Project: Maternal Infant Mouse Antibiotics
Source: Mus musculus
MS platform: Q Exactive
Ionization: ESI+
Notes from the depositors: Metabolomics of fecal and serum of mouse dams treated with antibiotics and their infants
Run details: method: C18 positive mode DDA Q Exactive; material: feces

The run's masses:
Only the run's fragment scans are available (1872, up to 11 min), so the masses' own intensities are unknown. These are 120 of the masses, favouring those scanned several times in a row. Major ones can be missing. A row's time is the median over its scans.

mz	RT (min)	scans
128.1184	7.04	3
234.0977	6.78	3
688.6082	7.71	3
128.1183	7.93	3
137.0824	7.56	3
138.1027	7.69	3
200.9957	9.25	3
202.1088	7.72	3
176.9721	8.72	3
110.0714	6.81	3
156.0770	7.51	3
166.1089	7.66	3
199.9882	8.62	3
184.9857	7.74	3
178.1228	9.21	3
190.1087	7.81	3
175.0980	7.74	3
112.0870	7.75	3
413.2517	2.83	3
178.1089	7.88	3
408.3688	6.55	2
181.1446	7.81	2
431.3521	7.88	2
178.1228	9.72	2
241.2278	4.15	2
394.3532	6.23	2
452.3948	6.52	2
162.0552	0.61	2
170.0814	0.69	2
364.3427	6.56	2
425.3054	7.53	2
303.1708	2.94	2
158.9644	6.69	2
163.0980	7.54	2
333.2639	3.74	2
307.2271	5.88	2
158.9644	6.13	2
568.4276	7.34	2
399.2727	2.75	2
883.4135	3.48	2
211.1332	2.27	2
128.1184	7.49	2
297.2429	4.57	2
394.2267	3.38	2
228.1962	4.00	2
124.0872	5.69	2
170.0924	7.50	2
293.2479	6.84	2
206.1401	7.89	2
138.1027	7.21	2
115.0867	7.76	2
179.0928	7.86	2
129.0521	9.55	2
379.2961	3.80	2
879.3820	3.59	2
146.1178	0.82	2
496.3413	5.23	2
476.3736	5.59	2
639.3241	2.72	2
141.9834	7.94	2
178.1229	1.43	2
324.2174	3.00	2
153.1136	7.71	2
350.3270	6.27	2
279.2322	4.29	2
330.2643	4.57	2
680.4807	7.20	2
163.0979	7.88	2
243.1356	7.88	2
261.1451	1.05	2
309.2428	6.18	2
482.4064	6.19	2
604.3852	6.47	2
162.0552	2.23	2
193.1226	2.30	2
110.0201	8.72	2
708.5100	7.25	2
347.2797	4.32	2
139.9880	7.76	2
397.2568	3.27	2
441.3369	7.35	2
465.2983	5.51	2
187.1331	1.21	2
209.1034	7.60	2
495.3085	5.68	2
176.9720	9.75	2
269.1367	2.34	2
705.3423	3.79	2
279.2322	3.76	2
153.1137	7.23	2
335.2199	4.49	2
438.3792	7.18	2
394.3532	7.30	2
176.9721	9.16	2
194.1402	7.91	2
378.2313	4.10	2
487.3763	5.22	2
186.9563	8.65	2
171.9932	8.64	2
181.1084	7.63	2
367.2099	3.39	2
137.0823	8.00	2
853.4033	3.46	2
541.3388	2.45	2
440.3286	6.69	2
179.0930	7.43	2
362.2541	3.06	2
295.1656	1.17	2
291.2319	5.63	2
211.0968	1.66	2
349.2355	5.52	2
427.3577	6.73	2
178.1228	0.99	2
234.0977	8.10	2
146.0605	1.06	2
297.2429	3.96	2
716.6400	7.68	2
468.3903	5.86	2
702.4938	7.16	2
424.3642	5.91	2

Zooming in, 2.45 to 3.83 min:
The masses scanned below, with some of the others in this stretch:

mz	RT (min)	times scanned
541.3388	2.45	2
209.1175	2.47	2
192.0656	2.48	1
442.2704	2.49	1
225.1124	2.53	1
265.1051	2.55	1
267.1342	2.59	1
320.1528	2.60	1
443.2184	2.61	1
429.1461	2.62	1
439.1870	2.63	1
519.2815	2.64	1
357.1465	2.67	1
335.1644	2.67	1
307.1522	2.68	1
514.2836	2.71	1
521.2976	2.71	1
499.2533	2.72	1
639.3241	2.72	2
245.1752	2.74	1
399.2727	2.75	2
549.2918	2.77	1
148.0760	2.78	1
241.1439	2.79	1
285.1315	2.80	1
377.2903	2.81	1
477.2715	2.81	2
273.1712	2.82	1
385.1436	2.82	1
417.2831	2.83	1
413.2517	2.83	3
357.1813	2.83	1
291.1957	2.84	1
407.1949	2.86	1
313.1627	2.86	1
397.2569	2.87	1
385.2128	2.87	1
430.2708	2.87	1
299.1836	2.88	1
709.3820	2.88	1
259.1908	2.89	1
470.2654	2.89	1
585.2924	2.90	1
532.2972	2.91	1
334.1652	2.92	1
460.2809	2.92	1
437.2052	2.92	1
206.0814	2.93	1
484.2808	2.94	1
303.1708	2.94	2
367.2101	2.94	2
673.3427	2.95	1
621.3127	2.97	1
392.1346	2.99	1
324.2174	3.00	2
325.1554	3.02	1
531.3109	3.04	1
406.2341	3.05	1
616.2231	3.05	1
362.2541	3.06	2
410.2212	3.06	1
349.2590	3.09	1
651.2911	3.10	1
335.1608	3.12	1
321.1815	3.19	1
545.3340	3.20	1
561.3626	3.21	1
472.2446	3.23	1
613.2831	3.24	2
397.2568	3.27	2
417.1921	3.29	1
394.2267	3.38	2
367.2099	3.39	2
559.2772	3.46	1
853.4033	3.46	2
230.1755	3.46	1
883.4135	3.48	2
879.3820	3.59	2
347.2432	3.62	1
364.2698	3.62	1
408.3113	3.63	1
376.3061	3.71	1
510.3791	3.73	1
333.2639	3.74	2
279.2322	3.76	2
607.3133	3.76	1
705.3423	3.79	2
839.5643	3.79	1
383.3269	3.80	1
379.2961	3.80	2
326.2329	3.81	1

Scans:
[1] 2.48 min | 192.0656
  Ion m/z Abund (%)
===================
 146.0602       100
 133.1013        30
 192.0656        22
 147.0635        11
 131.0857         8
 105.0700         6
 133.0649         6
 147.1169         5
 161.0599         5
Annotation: Ion C10H10NO3+, likely [M+H]+ of C10H9NO3; structure open.
Annotated peaks: 105.0700 C8H9+ loss of C2HNO3; 133.0649 C9H9O+ loss of CHNO2; 146.0602 C9H8NO+ loss of CH2O2; 192.0656 precursor
Structure candidates for C10H9NO3 [M+H]+, most likely first: 5-hydroxyindole-3-acetic acid, O=C(O)Cc1c[nH]c2ccc(O)cc12, p=34%; (2-oxo-2,3-dihydro-1H-indol-3-yl)acetic acid, O=C(O)CC1C(O)=Nc2ccccc21, p=12%; something else, p=54%

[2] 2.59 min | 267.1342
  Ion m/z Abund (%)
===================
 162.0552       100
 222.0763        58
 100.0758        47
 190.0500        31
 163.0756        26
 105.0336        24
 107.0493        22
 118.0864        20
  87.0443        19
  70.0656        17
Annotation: The ion is C13H19N2O4+.
Annotated peaks: 70.0656 C4H8N+ loss of C9H11NO4; 87.0443 C4H7O2+ loss of C9H12N2O2; 100.0758 C5H10NO+ loss of C8H9NO3; 105.0336 C7H5O+ loss of C6H14N2O3; 107.0493 C7H7O+ loss of C6H12N2O3; 118.0864 C5H12NO2+ loss of C8H7NO2; 162.0552 C9H8NO2+ loss of C4H11NO2; 163.0756 C10H11O2+ loss of C3H8N2O2; 190.0500 C10H8NO3+; 222.0763 C11H12NO4+ loss of C2H7N

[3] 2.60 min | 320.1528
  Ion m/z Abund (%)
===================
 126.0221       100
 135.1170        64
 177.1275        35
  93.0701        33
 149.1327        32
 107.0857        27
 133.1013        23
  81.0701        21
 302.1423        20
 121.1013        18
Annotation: The ion is C14H26NO5S+.
Annotated peaks: 81.0701 C6H9+; 93.0701 C7H9+; 107.0857 C8H11+; 121.1013 C9H13+ loss of C5H13NO5S; 126.0221 C2H8NO3S+ loss of C12H18O2; 133.1013 C10H13+; 135.1170 C10H15+ loss of C4H11NO5S; 149.1327 C11H17+ loss of C3H9NO5S; 177.1275 C12H17O+; 302.1423 C14H24NO4S+ loss of H2O

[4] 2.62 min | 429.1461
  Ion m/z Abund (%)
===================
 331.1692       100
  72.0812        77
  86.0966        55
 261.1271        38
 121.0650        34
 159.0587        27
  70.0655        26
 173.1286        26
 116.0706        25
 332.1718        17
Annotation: Tentative composition C15H30N2O8PS+.
Annotated peaks: 70.0655 C4H8N+; 72.0812 C4H10N+; 86.0966 C5H12N+; 116.0706 C5H10NO2+; 121.0650 C8H9O+; 159.0587 C6H11N2OS+; 173.1286 C8H17N2O2+; 261.1271 C11H21N2O3S+ loss of C4H9O5P; 331.1692 C15H27N2O4S+ loss of H3PO4
Structure candidates for C15H29N2O8PS [M+H]+, most likely first: butanoyl-4'-phosphopantetheine, CCCC(=O)SCCNC(=O)CCNC(=O)C(O)C(C)(C)COP(=O)(O)O, p=23%; something else, p=77%

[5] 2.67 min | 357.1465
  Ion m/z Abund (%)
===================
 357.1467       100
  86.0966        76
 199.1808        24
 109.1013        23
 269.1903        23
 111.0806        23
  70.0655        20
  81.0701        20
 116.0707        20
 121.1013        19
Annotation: Fragments with one fitting formula: 121.1013 C9H13+, 116.0707 C5H10NO2+, 111.0806 C7H11O+, 109.1013 C8H13+, 86.0966 C5H12N+, 81.0701 C6H9+, 70.0655 C4H8N+. Commonly read as 86.0966 (leucine or isoleucine immonium), 70.0655 (proline immonium), though other structures fit.

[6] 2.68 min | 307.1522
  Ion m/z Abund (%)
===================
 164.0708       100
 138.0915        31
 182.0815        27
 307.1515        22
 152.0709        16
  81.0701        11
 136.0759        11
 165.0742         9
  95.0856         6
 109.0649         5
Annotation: The ion is C15H24NaO5+. This ion alone may not settle the call. Much of the strong signal is not assigned to this ion.

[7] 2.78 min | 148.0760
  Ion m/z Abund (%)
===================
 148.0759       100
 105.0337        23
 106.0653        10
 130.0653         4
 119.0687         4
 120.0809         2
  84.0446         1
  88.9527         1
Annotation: The ion is C9H10NO+.
Annotated peaks: 84.0446 C4H6NO+ loss of C5H4; 105.0337 C7H5O+ loss of C2H5N; 106.0653 C7H8N+ loss of C2H2O; 120.0809 C8H10N+ loss of CO; 130.0653 C9H8N+ loss of H2O; 148.0759 precursor

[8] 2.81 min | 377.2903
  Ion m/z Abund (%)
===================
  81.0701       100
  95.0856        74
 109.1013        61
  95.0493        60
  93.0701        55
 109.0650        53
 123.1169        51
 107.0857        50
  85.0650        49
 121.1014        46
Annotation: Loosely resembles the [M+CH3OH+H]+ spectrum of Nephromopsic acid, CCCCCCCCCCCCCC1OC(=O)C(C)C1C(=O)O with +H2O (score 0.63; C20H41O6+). Ranked ion formulas (unconfirmed): C20H41O6+ 0.88. If right, neutral C20H40O6, [M+H]+. If C20H41O6+: assigned product ions: 123.1169 C9H15+, 121.1014 C9H13+, 109.1013 C8H13+, 109.0650 C7H9O+, 107.0857 C8H11+, 95.0856 C7H11+, 95.0493 C6H7O+, 93.0701 C7H9+, 85.0650 C5H9O+, 81.0701 C6H9+.

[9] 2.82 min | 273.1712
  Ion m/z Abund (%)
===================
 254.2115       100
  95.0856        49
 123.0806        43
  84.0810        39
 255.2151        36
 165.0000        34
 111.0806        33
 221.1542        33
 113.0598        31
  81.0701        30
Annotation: Fragments with one fitting formula: 123.0806 C8H11O+, 113.0598 C6H9O2+, 111.0806 C7H11O+, 95.0856 C7H11+, 84.0810 C5H10N+, 81.0701 C6H9+. Commonly read as 84.0810 (lysine or pipecolate immonium), though other structures fit.

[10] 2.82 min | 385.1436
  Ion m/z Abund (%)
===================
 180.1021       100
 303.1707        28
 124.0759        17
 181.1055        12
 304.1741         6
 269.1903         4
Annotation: Ranked ion formulas (unconfirmed): C17H25N2O6S+ 0.13. Fragments with one fitting formula: 124.0759 C7H10NO+.

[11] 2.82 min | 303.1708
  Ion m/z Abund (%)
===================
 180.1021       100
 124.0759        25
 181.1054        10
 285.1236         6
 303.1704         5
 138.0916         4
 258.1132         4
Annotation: Tentative composition C17H23N2O3+.
Annotated peaks: 124.0759 C7H10NO+ loss of C10H13NO2; 138.0916 C8H12NO+ loss of C9H11NO2; 180.1021 C10H14NO2+ loss of C7H9NO; 258.1132 C15H16NO3+ loss of C2H7N; 303.1704 precursor

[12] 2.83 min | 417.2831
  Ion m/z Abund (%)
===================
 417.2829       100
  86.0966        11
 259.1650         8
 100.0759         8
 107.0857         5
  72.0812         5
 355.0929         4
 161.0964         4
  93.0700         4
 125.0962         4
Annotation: Fragments with one fitting formula: 125.0962 C8H13O+, 107.0857 C8H11+, 100.0759 C5H10NO+, 93.0700 C7H9+, 86.0966 C5H12N+, 72.0812 C4H10N+. Commonly read as 86.0966 (leucine or isoleucine immonium), though other structures fit.

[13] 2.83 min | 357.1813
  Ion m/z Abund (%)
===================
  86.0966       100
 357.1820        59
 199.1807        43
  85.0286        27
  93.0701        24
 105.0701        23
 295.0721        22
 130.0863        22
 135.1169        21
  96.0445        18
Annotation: Tentative composition C20H25N2O4+. The call may need more than this one scan.
Annotated peaks: 85.0286 C4H5O2+; 86.0966 C5H12N+; 93.0701 C7H9+; 96.0445 C5H6NO+; 105.0701 C8H9+; 130.0863 C6H12NO2+; 135.1169 C10H15+; 357.1820 precursor

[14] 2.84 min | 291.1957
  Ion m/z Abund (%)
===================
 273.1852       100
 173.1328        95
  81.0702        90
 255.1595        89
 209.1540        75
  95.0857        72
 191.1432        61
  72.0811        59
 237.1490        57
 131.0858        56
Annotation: The ion is C18H27O3+. This scan alone may not settle the call.
Annotated peaks: 81.0702 C6H9+; 95.0857 C7H11+ loss of C11H16O3; 131.0858 C10H11+ loss of C8H16O3; 173.1328 C13H17+ loss of C5H10O3; 191.1432 C13H19O+ loss of C5H8O2; 209.1540 C13H21O2+ loss of C5H6O; 237.1490 C14H21O3+ loss of C4H6; 273.1852 C18H25O2+ loss of H2O

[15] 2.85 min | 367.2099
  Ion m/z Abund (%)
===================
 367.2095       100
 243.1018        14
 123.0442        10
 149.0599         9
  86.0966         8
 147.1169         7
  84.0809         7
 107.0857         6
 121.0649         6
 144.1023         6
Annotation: Fragments with one fitting formula: 147.1169 C11H15+, 144.1023 C7H14NO2+, 123.0442 C7H7O2+, 121.0649 C8H9O+, 107.0857 C8H11+, 86.0966 C5H12N+, 84.0809 C5H10N+. Commonly read as 86.0966 (leucine or isoleucine immonium), 84.0809 (lysine or pipecolate immonium), though other structures fit.

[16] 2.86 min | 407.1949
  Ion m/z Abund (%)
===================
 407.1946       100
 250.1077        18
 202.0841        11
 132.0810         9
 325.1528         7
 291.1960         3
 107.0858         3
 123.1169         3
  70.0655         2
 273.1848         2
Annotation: Ion C22H28N2NaO4+, likely [M+Na]+ of C22H28N2O4; structure open. This ion alone may not settle the call.
Annotated peaks: 70.0655 C4H8N+; 107.0858 C8H11+; 123.1169 C9H15+; 132.0810 C9H10N+; 202.0841 C10H13NNaO2+; 250.1077 C13H16NO4+ loss of C9H12NNa; 273.1848 C18H25O2+ loss of C4H3N2NaO2; 291.1960 C18H27O3+ loss of C4HN2NaO; 325.1528 C17H22N2NaO3+ loss of C5H6O; 407.1946 precursor

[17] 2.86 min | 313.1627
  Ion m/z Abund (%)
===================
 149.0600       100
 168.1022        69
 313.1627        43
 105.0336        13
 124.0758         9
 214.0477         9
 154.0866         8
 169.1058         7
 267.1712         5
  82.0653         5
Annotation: Ion C14H26NaO6+, likely [M+Na]+ of C14H26O6; structure open. This ion alone may not settle the call.
Annotated peaks: 105.0336 C7H5O+; 149.0600 C9H9O2+; 313.1627 precursor

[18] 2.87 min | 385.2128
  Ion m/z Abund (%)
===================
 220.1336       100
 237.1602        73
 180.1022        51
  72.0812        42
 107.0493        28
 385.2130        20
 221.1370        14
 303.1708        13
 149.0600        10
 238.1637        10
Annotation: Elutes with scan 16, and the two masses fit one molecule, C22H28N2O4, as [M+Na]+ there and [M+H]+ here. That would make the ion C22H29N2O4+.
Annotated peaks: 72.0812 C4H10N+; 107.0493 C7H7O+; 149.0600 C9H9O2+; 180.1022 C10H14NO2+; 220.1336 C13H18NO2+ loss of C9H11NO2; 237.1602 C13H21N2O2+ loss of C9H8O2; 303.1708 C17H23N2O3+ loss of C5H6O; 385.2130 precursor

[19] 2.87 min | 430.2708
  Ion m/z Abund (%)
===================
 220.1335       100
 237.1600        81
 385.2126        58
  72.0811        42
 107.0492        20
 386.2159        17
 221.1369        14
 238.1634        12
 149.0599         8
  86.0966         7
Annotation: Ranked ion formulas (unconfirmed): C24H36N3O4+ 0.45. Neutral losses: C2H7N to 385.2126. Fragments with one fitting formula: 107.0492 C7H7O+, 86.0966 C5H12N+, 72.0811 C4H10N+.

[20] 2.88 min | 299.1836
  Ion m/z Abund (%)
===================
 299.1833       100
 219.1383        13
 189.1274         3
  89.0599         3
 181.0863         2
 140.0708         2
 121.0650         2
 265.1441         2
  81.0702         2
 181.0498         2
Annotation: The ion is C14H28NaO5+. This ion alone may not settle the call.

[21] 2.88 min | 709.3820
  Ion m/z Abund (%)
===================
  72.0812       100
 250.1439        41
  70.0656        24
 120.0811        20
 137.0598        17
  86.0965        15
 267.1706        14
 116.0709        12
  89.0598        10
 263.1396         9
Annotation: Fragments with one fitting formula: 120.0811 C8H10N+, 116.0709 C5H10NO2+, 89.0598 C4H9O2+, 86.0965 C5H12N+, 72.0812 C4H10N+, 70.0656 C4H8N+. Commonly read as 120.0811 (phenylalanine immonium), 70.0656 (proline immonium), though other structures fit.

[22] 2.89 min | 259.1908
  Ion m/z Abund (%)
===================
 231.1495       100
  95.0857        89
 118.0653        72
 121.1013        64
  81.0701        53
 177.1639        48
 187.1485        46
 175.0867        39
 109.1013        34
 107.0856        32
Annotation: Fragments with one fitting formula: 118.0653 C8H8N+, 109.1013 C8H13+, 95.0857 C7H11+, 81.0701 C6H9+.

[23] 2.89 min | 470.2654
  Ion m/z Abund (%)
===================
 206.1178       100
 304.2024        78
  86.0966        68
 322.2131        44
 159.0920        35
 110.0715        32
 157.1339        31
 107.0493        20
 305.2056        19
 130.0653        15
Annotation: Tentative composition C26H36N3O5+.
Annotated peaks: 86.0966 C5H12N+; 107.0493 C7H7O+; 110.0715 C5H8N3+; 130.0653 C9H8N+; 157.1339 C8H17N2O+; 159.0920 C10H11N2+; 206.1178 C12H16NO2+; 304.2024 C17H26N3O2+ loss of C9H10O3; 322.2131 C17H28N3O3+ loss of C9H8O2
Structure candidates for C26H35N3O5 [M+H]+, most likely first: O=CNCCCCN(CCCNC(=O)CCc1ccc(O)cc1)C(=O)CCc1ccc(O)cc1 (in silico), p=13%; something else, p=87%

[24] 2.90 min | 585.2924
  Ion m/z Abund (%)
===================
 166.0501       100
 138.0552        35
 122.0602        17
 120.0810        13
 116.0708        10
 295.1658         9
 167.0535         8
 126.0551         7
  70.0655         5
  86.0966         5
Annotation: Tentative composition C30H41N4O8+. This ion alone may not settle the call.
Annotated peaks: 70.0655 C4H8N+; 86.0966 C5H12N+; 116.0708 C5H10NO2+; 120.0810 C8H10N+; 122.0602 C7H8NO+; 126.0551 C6H8NO2+; 138.0552 C7H8NO2+; 166.0501 C8H8NO3+; 295.1658 C15H23N2O4+

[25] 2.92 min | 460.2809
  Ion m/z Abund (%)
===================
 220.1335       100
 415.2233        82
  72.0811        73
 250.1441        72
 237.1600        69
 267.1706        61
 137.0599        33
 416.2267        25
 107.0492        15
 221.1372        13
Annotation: Ranked ion formulas (unconfirmed): C25H38N3O5+ 0.62. If right, neutral C25H37N3O5, [M+H]+. If C25H38N3O5+: fragments: 415.2233 C23H31N2O5+, 267.1706 C14H23N2O3+, 250.1441 C14H20NO3+, 237.1600 C13H21N2O2+, 220.1335 C13H18NO2+, 137.0599 C8H9O2+, 107.0492 C7H7O+, 72.0811 C4H10N+. Neutral losses: C2H7N to 415.2233.

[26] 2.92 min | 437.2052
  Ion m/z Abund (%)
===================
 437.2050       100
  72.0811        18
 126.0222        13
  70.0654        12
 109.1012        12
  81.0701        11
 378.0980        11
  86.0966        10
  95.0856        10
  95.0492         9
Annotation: Ion C23H30N2NaO5+, likely [M+Na]+ of C23H30N2O5; structure open. Class: Phenols. This ion alone may not settle the call.
Annotated peaks: 70.0654 C4H8N+; 72.0811 C4H10N+; 81.0701 C6H9+; 86.0966 C5H12N+; 95.0492 C6H7O+; 95.0856 C7H11+; 109.1012 C8H13+; 437.2050 precursor

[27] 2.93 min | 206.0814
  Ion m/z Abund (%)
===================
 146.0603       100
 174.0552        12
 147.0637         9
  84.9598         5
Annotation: Reads as calcium adduct ion (CaC5H16N3O3+).

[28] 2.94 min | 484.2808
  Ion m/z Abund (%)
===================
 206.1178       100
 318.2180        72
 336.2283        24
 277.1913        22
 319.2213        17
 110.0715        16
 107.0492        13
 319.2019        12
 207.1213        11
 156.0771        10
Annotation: Tentatively CC(=O)NCCCCN(CCCNC(=O)CCc1ccc(O)cc1)C(=O)CCc1ccc(O)cc1 (C27H37N3O5, [M+H]+). This scan alone may not settle the call.
Annotated peaks: 107.0492 C7H7O+; 110.0715 C5H8N3+; 156.0771 C6H10N3O2+; 206.1178 C12H16NO2+; 277.1913 C16H25N2O2+; 318.2180 C18H28N3O2+ loss of C9H10O3; 319.2019 C18H27N2O3+ loss of C9H11NO2; 336.2283 C18H30N3O3+ loss of C9H8O2
Structure candidates for C27H37N3O5 [M+H]+, most likely first: CC(=O)NCCCCN(CCCNC(=O)CCc1ccc(O)cc1)C(=O)CCc1ccc(O)cc1, p=59%; something else, p=41%

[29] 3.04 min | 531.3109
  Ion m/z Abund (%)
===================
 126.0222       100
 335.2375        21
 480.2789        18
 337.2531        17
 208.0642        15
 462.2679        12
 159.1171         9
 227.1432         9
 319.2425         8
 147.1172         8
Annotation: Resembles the [M+NH4]+ spectrum of taurohyocholic acid (CC(CCC(=O)NCCS(=O)(=O)O)C1CCC2C3C(O)C(O)C4CC(O)CCC4(C)C3CCC12C, m/z 533.3255); the precursor differs by -H2. Likely C26H43NO7S, observed as [M+NH4]+. The formula is firmer than the structure.
Annotated peaks: 126.0222 C2H8NO3S+; 147.1172 C11H15+; 159.1171 C12H15+; 208.0642 C7H14NO4S+; 227.1432 C16H19O+

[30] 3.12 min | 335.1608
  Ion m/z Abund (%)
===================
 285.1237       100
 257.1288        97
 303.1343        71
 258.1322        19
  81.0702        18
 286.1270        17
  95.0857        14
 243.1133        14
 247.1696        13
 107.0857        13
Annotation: Ion C17H23N2O5+, likely [M+H]+ of C17H22N2O5; structure open.
Annotated peaks: 81.0702 C6H9+; 95.0857 C7H11+; 107.0857 C8H11+; 243.1133 C14H15N2O2+ loss of C3H8O3; 247.1696 C16H23O2+ loss of CN2O3; 257.1288 C15H17N2O2+ loss of C2H6O3; 285.1237 C16H17N2O3+; 303.1343 C16H19N2O4+ loss of CH4O

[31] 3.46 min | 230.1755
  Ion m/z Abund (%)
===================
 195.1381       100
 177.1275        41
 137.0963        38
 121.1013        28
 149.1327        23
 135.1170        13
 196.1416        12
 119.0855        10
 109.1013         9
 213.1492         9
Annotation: Level 3: related to the [M+NH4]+ ion of 2-((1S)-1-Hydroxypentyl)-4-methoxy-2,3-dihydropyran-6-one, CCCCC(O)C1CC(OC)=CC(=O)O1, with +CH2 -O (-1.9793 Da). That gives C12H20O3 ([M+NH4]+). Treat the relationship as a lead only.
Annotated peaks: 109.1013 C8H13+ loss of C4H11NO3; 119.0855 C9H11+; 121.1013 C9H13+; 135.1170 C10H15+; 137.0963 C9H13O+; 149.1327 C11H17+; 177.1275 C12H17O+ loss of 2 H2O + NH3; 195.1381 C12H19O2+ loss of H2O + NH3; 213.1492 C12H21O3+ loss of NH3

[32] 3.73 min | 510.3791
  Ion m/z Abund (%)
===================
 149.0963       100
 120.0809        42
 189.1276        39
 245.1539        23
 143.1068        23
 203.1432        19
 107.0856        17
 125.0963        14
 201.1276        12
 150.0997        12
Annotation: Tentative composition C29H52NO6+.
Annotated peaks: 107.0856 C8H11+; 125.0963 C8H13O+; 143.1068 C8H15O2+; 149.0963 C10H13O+; 189.1276 C13H17O+; 201.1276 C14H17O+; 203.1432 C14H19O+; 245.1539 C16H21O2+

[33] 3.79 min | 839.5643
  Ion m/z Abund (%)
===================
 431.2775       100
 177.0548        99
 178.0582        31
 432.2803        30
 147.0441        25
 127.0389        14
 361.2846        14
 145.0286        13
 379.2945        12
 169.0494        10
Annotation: The ion is C48H80NaO10+. This ion alone may not settle the call.
Annotated peaks: 127.0389 C6H7O3+; 145.0286 C9H5O2+; 147.0441 C9H7O2+; 169.0494 C8H9O4+; 177.0548 C10H9O3+; 431.2775 C24H40NaO5+

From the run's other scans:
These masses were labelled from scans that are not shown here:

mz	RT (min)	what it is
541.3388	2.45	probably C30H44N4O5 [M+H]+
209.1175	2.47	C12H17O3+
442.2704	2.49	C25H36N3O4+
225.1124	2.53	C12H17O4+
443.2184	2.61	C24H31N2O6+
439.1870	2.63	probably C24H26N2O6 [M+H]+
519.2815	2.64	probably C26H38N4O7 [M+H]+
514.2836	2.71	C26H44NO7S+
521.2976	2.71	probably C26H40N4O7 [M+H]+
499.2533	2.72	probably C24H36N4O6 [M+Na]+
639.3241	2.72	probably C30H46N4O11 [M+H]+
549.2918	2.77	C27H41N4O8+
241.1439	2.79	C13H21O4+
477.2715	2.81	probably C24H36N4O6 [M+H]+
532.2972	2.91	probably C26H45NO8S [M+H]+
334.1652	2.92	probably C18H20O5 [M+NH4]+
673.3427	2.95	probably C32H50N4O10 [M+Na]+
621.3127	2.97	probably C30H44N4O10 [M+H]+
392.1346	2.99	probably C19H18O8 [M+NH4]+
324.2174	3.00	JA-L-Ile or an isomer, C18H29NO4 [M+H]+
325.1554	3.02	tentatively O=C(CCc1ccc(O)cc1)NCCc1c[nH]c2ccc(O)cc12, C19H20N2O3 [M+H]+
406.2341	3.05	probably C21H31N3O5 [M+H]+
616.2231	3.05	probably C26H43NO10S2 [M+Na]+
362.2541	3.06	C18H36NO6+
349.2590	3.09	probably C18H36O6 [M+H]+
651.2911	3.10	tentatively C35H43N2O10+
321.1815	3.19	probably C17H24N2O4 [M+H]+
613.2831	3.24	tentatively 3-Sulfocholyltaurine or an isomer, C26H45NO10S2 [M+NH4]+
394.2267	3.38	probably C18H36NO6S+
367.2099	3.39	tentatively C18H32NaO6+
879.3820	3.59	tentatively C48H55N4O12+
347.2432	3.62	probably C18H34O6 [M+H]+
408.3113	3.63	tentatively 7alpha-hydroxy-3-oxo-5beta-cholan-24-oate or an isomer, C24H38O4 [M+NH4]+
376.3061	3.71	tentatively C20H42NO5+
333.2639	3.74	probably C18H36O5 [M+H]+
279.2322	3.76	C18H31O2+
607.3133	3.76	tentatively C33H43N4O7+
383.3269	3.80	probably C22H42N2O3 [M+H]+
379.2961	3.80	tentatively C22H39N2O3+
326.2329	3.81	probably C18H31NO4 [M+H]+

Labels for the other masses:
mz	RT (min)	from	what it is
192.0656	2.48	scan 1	probably C10H9NO3 [M+H]+
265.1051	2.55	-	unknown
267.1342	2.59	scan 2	C13H19N2O4+
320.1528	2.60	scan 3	C14H26NO5S+
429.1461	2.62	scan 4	tentatively C15H30N2O8PS+
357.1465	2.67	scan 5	unknown
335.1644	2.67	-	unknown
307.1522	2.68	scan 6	probably C15H24NaO5+ (the spectrum may be mixed)
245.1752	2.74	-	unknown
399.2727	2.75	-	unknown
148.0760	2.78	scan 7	C9H10NO+
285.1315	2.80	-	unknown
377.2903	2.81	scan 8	unknown
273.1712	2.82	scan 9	unknown
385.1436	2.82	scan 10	unknown
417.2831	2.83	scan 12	unknown
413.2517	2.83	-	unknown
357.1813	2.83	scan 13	tentatively C20H25N2O4+
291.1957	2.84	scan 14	probably C18H27O3+
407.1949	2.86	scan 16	probably C22H28N2O4 [M+Na]+
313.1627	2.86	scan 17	probably C14H26O6 [M+Na]+
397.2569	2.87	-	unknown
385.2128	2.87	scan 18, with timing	probably [M+H]+ of the molecule that gives 407.1949 (C22H28N2O4)
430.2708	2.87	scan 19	unknown
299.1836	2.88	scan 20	probably C14H28NaO5+
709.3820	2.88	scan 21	unknown
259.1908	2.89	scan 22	unknown
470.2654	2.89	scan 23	tentatively C26H36N3O5+
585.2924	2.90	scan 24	tentatively C30H41N4O8+
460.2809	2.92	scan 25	unknown
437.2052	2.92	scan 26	probably C23H30N2O5 [M+Na]+
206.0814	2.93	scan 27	probably a calcium adduct ion
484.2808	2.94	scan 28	tentatively CC(=O)NCCCCN(CCCNC(=O)CCc1ccc(O)cc1)C(=O)CCc1ccc(O)cc1, C27H37N3O5 [M+H]+
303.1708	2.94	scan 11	tentatively C17H23N2O3+
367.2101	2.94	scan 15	unknown
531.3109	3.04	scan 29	probably C26H43NO7S [M+NH4]+
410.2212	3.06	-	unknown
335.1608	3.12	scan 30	probably C17H22N2O5 [M+H]+
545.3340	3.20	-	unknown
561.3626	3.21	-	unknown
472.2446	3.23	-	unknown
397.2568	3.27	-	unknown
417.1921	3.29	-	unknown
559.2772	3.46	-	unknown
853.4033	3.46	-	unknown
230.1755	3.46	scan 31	probably C12H20O3 [M+NH4]+
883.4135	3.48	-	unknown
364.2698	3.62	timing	probably [M+NH4]+ of the molecule that gives 347.2432 (C18H34O6)
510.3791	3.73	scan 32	tentatively C29H52NO6+
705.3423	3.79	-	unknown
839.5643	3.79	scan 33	probably C48H80NaO10+

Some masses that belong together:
- At 2.86 min, 2 masses probably come from one molecule, C22H28N2O4: 407.1949 [M+Na]+ and 385.2128 [M+H]+.
- At 3.62 min, 2 masses probably come from one molecule, C18H34O6: 347.2432 [M+H]+ and 364.2698 [M+NH4]+.